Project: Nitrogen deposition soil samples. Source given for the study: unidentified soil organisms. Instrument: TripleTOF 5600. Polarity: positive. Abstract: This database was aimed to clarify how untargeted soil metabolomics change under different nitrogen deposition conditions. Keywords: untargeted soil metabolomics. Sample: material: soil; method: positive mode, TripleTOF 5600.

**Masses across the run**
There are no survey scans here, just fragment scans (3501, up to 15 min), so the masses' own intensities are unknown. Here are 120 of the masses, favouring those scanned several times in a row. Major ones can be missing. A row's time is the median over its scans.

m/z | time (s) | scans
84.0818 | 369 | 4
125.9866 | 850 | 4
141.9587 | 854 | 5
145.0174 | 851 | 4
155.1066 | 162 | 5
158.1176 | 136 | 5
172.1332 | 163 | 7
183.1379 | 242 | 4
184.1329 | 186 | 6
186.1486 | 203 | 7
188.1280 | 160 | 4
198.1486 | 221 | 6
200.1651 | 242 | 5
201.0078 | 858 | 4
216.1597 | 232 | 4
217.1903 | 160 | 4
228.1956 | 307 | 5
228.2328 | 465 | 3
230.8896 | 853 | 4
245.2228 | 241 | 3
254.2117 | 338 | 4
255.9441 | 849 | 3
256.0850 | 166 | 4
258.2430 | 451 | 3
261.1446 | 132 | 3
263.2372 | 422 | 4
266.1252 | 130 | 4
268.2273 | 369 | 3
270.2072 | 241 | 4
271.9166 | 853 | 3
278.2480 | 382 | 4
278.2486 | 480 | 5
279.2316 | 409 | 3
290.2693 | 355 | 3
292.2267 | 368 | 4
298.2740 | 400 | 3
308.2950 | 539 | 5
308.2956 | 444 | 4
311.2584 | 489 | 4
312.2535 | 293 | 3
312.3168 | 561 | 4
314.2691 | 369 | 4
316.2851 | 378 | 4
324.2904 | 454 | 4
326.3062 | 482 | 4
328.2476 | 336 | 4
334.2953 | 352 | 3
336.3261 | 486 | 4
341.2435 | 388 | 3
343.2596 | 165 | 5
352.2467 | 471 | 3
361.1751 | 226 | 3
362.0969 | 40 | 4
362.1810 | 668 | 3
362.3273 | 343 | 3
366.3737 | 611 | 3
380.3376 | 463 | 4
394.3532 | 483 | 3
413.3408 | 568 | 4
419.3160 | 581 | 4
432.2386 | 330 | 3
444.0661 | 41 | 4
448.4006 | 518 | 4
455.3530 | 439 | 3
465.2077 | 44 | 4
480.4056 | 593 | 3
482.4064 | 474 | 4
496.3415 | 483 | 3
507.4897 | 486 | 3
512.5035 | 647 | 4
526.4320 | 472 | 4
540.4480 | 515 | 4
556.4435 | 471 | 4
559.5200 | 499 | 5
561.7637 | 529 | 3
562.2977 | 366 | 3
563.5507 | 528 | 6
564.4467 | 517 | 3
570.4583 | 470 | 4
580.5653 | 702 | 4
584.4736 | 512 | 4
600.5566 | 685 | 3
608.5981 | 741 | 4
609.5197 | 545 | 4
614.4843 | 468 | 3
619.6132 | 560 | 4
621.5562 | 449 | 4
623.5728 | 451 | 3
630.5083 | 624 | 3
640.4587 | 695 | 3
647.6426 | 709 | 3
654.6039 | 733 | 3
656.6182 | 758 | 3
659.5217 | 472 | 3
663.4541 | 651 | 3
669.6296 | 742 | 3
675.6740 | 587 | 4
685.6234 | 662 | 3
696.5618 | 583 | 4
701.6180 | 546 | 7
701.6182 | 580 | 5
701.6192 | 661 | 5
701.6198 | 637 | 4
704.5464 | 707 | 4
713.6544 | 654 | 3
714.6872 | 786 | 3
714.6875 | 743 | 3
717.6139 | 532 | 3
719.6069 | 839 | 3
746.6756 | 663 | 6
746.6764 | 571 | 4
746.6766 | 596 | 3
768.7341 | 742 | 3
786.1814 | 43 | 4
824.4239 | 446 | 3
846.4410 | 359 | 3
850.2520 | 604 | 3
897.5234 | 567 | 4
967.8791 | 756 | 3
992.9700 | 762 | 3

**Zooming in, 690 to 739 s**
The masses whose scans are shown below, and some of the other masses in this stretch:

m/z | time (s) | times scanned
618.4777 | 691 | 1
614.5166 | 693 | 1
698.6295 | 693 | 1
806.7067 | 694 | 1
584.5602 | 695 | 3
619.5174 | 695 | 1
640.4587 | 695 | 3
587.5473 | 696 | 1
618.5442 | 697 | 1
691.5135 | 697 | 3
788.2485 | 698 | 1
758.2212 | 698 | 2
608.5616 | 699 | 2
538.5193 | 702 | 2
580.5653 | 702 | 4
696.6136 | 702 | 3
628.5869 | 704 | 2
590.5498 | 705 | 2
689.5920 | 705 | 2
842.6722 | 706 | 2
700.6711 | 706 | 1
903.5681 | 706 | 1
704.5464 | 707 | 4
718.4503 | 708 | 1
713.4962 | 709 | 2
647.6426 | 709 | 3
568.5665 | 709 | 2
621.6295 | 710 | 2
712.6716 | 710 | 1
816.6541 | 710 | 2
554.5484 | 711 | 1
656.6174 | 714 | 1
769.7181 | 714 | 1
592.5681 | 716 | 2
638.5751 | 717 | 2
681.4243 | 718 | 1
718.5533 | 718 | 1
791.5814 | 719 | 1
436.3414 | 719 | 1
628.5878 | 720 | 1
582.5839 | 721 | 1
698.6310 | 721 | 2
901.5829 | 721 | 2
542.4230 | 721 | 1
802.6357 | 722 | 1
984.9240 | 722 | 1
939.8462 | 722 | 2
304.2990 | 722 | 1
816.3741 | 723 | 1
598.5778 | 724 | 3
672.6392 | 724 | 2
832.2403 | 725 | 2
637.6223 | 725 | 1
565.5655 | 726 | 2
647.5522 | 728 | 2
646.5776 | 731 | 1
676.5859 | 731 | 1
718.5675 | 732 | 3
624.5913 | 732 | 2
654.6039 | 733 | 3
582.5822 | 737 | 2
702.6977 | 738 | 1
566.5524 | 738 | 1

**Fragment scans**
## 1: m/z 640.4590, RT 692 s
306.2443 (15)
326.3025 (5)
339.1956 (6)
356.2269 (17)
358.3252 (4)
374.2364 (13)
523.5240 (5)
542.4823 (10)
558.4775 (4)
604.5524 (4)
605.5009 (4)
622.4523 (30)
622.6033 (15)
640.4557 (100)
Best ion formula, uncertain: C34H67NNaO6S+. Another ion of the same compound would help confirm this.
Peak assignments: 306.2443 = C19H32NO2+ | 356.2269 = C19H34NO3S+ | 542.4823 = C32H64NO5+ loss of C2H3NaOS | 558.4775 = C32H64NO6+ loss of C2H3NaS | 622.4523 = C34H65NNaO5S+ loss of H2O | 640.4557 = precursor

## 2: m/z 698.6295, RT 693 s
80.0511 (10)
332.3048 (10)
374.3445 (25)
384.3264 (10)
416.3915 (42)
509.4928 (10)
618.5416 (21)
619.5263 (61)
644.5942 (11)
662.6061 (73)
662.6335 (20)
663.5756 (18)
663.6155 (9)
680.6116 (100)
Best ion formula, uncertain: C42H84NO6+. This scan alone may not settle the call.

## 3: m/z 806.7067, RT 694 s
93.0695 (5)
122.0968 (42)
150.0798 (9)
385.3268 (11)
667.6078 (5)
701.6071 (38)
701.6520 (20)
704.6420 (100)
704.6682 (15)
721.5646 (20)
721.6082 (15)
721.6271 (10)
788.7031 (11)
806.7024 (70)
By mass alone: 122.0968 C8H12N+, 93.0695 C7H9+. No confident formula. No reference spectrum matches.

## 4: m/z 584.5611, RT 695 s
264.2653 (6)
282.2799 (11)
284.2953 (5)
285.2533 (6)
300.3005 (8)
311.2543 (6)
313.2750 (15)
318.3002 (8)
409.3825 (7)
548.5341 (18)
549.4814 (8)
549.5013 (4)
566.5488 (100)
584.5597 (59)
C36H74NO4+; most likely C36H73NO4 as [M+H]+. No structure assigned. This scan alone may not settle the call.
Peak assignments: 282.2799 = C18H36NO+ | 284.2953 = C18H38NO+ | 313.2750 = C19H37O3+ | 318.3002 = C18H40NO3+ | 566.5488 = C36H72NO3+ loss of H2O | 584.5597 = precursor

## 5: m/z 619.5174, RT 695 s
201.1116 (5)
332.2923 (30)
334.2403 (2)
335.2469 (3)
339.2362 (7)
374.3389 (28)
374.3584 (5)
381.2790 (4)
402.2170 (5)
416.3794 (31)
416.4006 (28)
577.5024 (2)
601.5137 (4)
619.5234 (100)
Ion formula C41H67N2O2+; adduct and structure open. This scan alone may not settle the call.

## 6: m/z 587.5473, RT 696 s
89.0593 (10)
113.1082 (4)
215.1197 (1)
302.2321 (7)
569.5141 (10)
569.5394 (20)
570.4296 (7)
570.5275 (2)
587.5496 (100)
Mass differences fit H2O to 569.5394. Tentative formulas, best first: C38H71N2O2+ 0.61. Top candidate: [M+H]+ of C38H70N2O2. Under C38H71N2O2+: fragment formulas: 570.5275 C38H68NO2+, 569.5394 C38H69N2O+, 113.1082 C6H13N2+. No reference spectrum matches.

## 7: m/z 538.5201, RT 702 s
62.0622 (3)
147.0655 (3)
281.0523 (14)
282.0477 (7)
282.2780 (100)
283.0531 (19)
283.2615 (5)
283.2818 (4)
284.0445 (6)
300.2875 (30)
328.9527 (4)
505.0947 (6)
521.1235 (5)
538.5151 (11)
Tentatively 2-(hexadecanoylamino)ethyl hexadecanoate, CCCCCCCCCCCCCCCC(=O)NCCOC(=O)CCCCCCCCCCCCCCC or a related isomer (C34H67NO3, [M+H]+). Likely class: Fatty Acyls. This scan alone may not settle the call.
Peak assignments: 282.2780 = C18H36NO+ | 538.5151 = precursor

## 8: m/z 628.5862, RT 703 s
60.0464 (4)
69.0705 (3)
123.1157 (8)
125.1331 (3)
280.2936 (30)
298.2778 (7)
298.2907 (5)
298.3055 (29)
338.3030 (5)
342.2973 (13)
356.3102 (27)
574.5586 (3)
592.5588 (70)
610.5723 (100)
Ion formula C38H78NO5+; adduct and structure open. This scan alone may not settle the call.

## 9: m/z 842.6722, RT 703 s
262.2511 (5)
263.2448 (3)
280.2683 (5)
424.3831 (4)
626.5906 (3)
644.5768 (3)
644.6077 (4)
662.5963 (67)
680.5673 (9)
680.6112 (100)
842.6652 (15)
A weak lead: HexCer 42:2;O4, C48H91NO10, [M+H]+.
Peak assignments: 662.5963 = C38H80NO7+ | 680.5673 = C37H78NO9+ | 680.6112 = C46H80O3+• | 842.6652 = precursor

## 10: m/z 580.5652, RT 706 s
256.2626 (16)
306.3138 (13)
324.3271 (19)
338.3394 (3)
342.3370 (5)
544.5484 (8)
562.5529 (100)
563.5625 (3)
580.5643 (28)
A weak lead: Cer 37:1;O2, C37H73NO3, [M+H]+.
Peak assignments: 256.2626 = C16H34NO+ | 324.3271 = C21H42NO+ | 342.3370 = C21H44NO2+ | 544.5484 = C37H70NO+ loss of 2 H2O | 562.5529 = C37H72NO2+ loss of H2O | 580.5643 = precursor

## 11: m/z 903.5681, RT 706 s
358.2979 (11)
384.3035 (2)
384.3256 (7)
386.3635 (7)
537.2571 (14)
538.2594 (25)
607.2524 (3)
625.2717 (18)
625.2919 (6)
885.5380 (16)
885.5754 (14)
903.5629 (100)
Tentatively C=Cc1c(C)c2cc3nc(c4c5nc(cc6[nH]c(cc1[nH]2)c(C)c6CC)C(C)=C5C(=O)OC4(O)C(=O)OC)C(CCC(=O)OCC=C(C)CCCC(C)CCCC(C)CCCC(C)C)C3C or a related isomer (C55H74N4O7, [M+H]+). Likely class: Tetrapyrroles and derivatives. This scan alone may not settle the call.
Peak assignments: 384.3035 = C24H38N3O+ | 384.3256 = C26H42NO+ | 386.3635 = C23H48NO3+ | 537.2571 = C30H37N2O7+ | 607.2524 = C35H35N4O6+ | 625.2919 = C37H41N2O7+ | 903.5629 = precursor

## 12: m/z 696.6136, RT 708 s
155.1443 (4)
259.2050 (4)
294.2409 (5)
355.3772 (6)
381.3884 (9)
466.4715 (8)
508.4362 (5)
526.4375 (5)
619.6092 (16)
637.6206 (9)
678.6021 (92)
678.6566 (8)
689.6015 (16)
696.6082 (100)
Likely inorganic or metal-containing ion.

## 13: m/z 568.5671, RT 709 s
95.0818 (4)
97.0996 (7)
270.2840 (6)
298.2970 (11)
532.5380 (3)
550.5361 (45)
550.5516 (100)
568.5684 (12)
Ion formula C36H74NO3+; adduct and structure open. This scan alone may not settle the call.

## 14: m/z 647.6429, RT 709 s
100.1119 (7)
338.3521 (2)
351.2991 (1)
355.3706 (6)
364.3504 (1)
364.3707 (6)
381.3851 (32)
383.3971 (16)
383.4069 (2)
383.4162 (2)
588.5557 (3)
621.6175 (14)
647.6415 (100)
C42H83N2O2+; most likely C42H82N2O2 as [M+H]+. No structure assigned. This scan alone may not settle the call.
Candidates for C42H82N2O2 [M+H]+, with the chance of each: CCCCCCCCC=CCCCCCCCC(=O)NCCCCC(C)NC(=O)CCCCCCCCCCCCCCCCC, p=0.11 | CCCCCCCCC=CCCCCCCCC(=O)NCCCCCCNC(=O)CCCCCCCCCCCCCCCCC (in silico), p=0.04 | other, p=0.85
Peak assignments: 100.1119 = C6H14N+ | 355.3706 = C22H47N2O+ | 381.3851 = C24H49N2O+ | 647.6415 = precursor

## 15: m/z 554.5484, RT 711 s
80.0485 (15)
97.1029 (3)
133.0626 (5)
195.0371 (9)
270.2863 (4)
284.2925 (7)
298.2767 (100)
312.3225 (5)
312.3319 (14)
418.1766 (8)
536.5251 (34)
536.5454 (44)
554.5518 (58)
Best ion formula, uncertain: C35H72NO3+. This scan alone may not settle the call.

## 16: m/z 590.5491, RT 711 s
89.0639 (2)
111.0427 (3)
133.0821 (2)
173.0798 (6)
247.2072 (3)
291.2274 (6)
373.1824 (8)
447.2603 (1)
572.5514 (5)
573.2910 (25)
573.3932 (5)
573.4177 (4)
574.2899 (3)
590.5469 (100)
Ion formula C36H73NNaO3+; adduct and structure open. Another ion of the same compound would help confirm this.

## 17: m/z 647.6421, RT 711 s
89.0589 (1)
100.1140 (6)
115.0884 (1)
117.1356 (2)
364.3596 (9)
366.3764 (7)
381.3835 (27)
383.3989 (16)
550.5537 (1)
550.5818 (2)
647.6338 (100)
Tentative formulas, best first: C42H83N2O2+ 0.33. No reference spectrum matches.

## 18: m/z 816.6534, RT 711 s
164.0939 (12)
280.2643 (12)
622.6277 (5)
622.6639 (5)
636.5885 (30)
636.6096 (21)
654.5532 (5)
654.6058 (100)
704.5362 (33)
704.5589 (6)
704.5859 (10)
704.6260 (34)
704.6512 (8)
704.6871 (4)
C46H90NO10+; most likely C46H89NO10 as [M+H]+. No structure assigned.
Peak assignments: 280.2643 = C18H34NO+ | 622.6277 = C44H80N+ | 636.5885 = C44H76O2+• | 636.6096 = C44H78NO+ | 654.6058 = C40H80NO5+ | 704.5362 = C38H74NO10+ | 704.5859 = C43H78NO6+ | 704.6512 = C45H86NO4+

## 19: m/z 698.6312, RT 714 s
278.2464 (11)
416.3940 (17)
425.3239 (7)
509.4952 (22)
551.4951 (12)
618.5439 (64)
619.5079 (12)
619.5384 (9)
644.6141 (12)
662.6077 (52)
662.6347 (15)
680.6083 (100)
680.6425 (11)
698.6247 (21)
Best ion formula, uncertain: C42H84NO6+.

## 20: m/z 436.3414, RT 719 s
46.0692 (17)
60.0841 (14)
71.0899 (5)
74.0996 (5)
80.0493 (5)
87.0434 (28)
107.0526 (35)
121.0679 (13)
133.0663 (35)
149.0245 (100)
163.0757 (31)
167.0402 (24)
Best ion formula, uncertain: C26H46NO4+. Likely class: Benzene and substituted derivatives.
Candidates for C26H42O4 [M+NH4]+, with the chance of each: Dinonyl phthalate, CCCCCCCCCOC(=O)c1ccccc1C(=O)OCCCCCCCCC, p=0.16 | Octyl decyl phthalate, CCCCCCCCCCOC(=O)c1ccccc1C(=O)OCCCCCCCC, p=0.07 | 1-O-heptyl 2-O-undecyl benzene-1,2-dicarboxylate, CCCCCCCCCCCOC(=O)c1ccccc1C(=O)OCCCCCCC, p=0.04 | 2-octadecoxycarbonylbenzoic acid, CCCCCCCCCCCCCCCCCCOC(=O)c1ccccc1C(=O)O, p=0.03 | other, p=0.70
Peak assignments: 87.0434 = C4H7O2+ | 149.0245 = C8H5O3+ | 163.0757 = C10H11O2+

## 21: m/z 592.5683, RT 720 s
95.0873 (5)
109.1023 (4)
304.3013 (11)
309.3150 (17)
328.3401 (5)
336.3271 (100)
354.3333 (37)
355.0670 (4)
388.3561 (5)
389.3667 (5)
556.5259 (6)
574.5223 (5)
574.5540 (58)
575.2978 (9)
C38H74NO3+; most likely C38H73NO3 as [M+H]+. No structure assigned.
Peak assignments: 109.1023 = C8H13+ | 304.3013 = C21H38N+ | 309.3150 = C21H41O+ | 336.3271 = C22H42NO+ | 574.5540 = C38H72NO2+ loss of H2O

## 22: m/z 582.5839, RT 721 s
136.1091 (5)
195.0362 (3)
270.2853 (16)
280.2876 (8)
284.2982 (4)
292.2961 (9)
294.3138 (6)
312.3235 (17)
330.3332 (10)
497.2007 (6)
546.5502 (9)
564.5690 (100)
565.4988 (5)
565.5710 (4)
Likely the lipid Cer 37:0;O2 (C37H75NO3, [M+H]+). This scan alone may not settle the call.
Peak assignments: 564.5690 = C37H74NO2+ loss of H2O

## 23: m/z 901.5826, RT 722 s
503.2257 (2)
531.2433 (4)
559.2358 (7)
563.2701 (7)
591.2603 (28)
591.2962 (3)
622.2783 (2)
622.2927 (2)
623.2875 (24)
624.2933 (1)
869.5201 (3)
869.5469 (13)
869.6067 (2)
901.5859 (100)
Best ion formula, uncertain: C56H77N4O6+.
Peak assignments: 503.2257 = C34H31O4+ | 531.2433 = C33H31N4O3+ | 559.2358 = C34H31N4O4+ | 563.2701 = C36H37NO5+• | 591.2603 = C35H35N4O5+ | 591.2962 = C36H39N4O4+ | 622.2927 = C37H40N3O6+ | 623.2875 = C36H39N4O6+ | 901.5859 = precursor

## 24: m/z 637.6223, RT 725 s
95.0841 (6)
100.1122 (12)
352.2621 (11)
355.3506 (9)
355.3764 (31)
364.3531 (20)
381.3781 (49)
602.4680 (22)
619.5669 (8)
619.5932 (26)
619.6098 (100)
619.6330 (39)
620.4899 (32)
Mass differences fit H2O to 619.6098. By mass alone: 100.1122 C6H14N+. No confident formula. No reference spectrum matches.

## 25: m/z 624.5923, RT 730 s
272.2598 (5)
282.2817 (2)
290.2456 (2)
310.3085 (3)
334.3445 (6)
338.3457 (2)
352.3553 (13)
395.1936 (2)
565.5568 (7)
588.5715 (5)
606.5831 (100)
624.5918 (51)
A weak lead: Cer 39:1;O3, C39H77NO4, [M+H]+.
Peak assignments: 272.2598 = C16H34NO2+ | 565.5568 = C37H73O3+ loss of C2H5NO | 588.5715 = C39H74NO2+ loss of 2 H2O | 606.5831 = C39H76NO3+ loss of H2O | 624.5918 = precursor

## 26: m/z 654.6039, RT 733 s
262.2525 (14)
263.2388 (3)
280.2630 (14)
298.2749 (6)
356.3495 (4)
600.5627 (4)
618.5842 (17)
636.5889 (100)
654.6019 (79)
Ion formula C40H80NO5+; adduct and structure open.

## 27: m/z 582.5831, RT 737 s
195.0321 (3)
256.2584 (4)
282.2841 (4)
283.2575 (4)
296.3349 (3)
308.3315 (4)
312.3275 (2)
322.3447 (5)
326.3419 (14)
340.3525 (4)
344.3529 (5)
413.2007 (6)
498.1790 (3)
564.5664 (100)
Ion formula C37H76NO3+; adduct and structure open. This scan alone may not settle the call.

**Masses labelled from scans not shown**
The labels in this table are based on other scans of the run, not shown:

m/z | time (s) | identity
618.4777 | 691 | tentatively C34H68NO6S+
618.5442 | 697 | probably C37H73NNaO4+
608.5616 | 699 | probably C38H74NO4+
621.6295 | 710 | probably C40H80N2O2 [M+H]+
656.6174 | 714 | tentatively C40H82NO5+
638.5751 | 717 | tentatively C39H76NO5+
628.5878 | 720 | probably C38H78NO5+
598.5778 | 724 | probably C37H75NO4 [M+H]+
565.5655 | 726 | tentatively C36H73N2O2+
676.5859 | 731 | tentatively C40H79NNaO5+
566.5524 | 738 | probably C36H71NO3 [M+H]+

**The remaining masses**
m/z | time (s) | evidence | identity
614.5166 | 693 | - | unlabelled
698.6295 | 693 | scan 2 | tentatively C42H84NO6+
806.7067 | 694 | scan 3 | unlabelled
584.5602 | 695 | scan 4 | probably C36H73NO4 [M+H]+
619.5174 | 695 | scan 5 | probably C41H67N2O2+
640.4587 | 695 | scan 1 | tentatively C34H67NNaO6S+
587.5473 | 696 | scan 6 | unlabelled
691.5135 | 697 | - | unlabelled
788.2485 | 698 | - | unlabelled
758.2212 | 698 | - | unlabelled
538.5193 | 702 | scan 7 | tentatively 2-(hexadecanoylamino)ethyl hexadecanoate or an isomer, C34H67NO3 [M+H]+, usually a lab contaminant
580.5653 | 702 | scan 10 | tentatively Cer 37:1;O2, C37H73NO3 [M+H]+
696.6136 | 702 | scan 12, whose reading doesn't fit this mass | unlabelled
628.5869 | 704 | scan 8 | probably C38H78NO5+
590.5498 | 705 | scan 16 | probably C36H73NNaO3+
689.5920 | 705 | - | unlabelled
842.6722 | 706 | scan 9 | tentatively HexCer 42:2;O4, C48H91NO10 [M+H]+
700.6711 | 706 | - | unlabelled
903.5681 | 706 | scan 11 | tentatively C=Cc1c(C)c2cc3nc(c4c5nc(cc6[nH]c(cc1[nH]2)c(C)c6CC)C(C)=C5C(=O)OC4(O)C(=O)OC)C(CCC(=O)OCC=C(C)CCCC(C)CCCC(C)CCCC(C)C)C3C or an isomer, C55H74N4O7 [M+H]+
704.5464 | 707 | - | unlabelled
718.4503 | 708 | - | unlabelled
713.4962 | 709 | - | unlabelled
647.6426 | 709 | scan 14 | probably C42H82N2O2 [M+H]+
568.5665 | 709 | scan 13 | probably C36H74NO3+
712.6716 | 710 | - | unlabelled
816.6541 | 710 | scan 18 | probably C46H89NO10 [M+H]+
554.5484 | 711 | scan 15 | tentatively C35H72NO3+
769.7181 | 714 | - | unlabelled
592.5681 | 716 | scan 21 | probably C38H73NO3 [M+H]+
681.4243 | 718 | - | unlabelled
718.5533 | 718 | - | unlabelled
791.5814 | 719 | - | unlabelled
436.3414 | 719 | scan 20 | tentatively C26H46NO4+
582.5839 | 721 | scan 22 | likely Cer 37:0;O2, C37H75NO3 [M+H]+
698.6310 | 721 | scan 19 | tentatively C42H84NO6+
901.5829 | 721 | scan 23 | tentatively C56H77N4O6+
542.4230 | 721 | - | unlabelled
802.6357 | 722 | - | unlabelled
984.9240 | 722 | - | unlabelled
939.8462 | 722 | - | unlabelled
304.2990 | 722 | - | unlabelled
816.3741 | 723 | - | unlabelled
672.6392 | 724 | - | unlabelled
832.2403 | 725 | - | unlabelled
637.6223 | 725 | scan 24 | unlabelled
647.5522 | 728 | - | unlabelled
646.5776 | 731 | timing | probably [M+Na]+ of the molecule that gives 624.5913 (tentatively Cer 39:1;O3)
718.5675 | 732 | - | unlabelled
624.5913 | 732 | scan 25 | tentatively Cer 39:1;O3, C39H77NO4 [M+H]+
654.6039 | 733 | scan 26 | probably C40H80NO5+
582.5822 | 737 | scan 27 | probably C37H76NO3+
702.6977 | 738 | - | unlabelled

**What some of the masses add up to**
- At 732 s, 2 masses probably come from one molecule, tentatively Cer 39:1;O3 (C39H77NO4): 624.5913 [M+H]+ and 646.5776 [M+Na]+.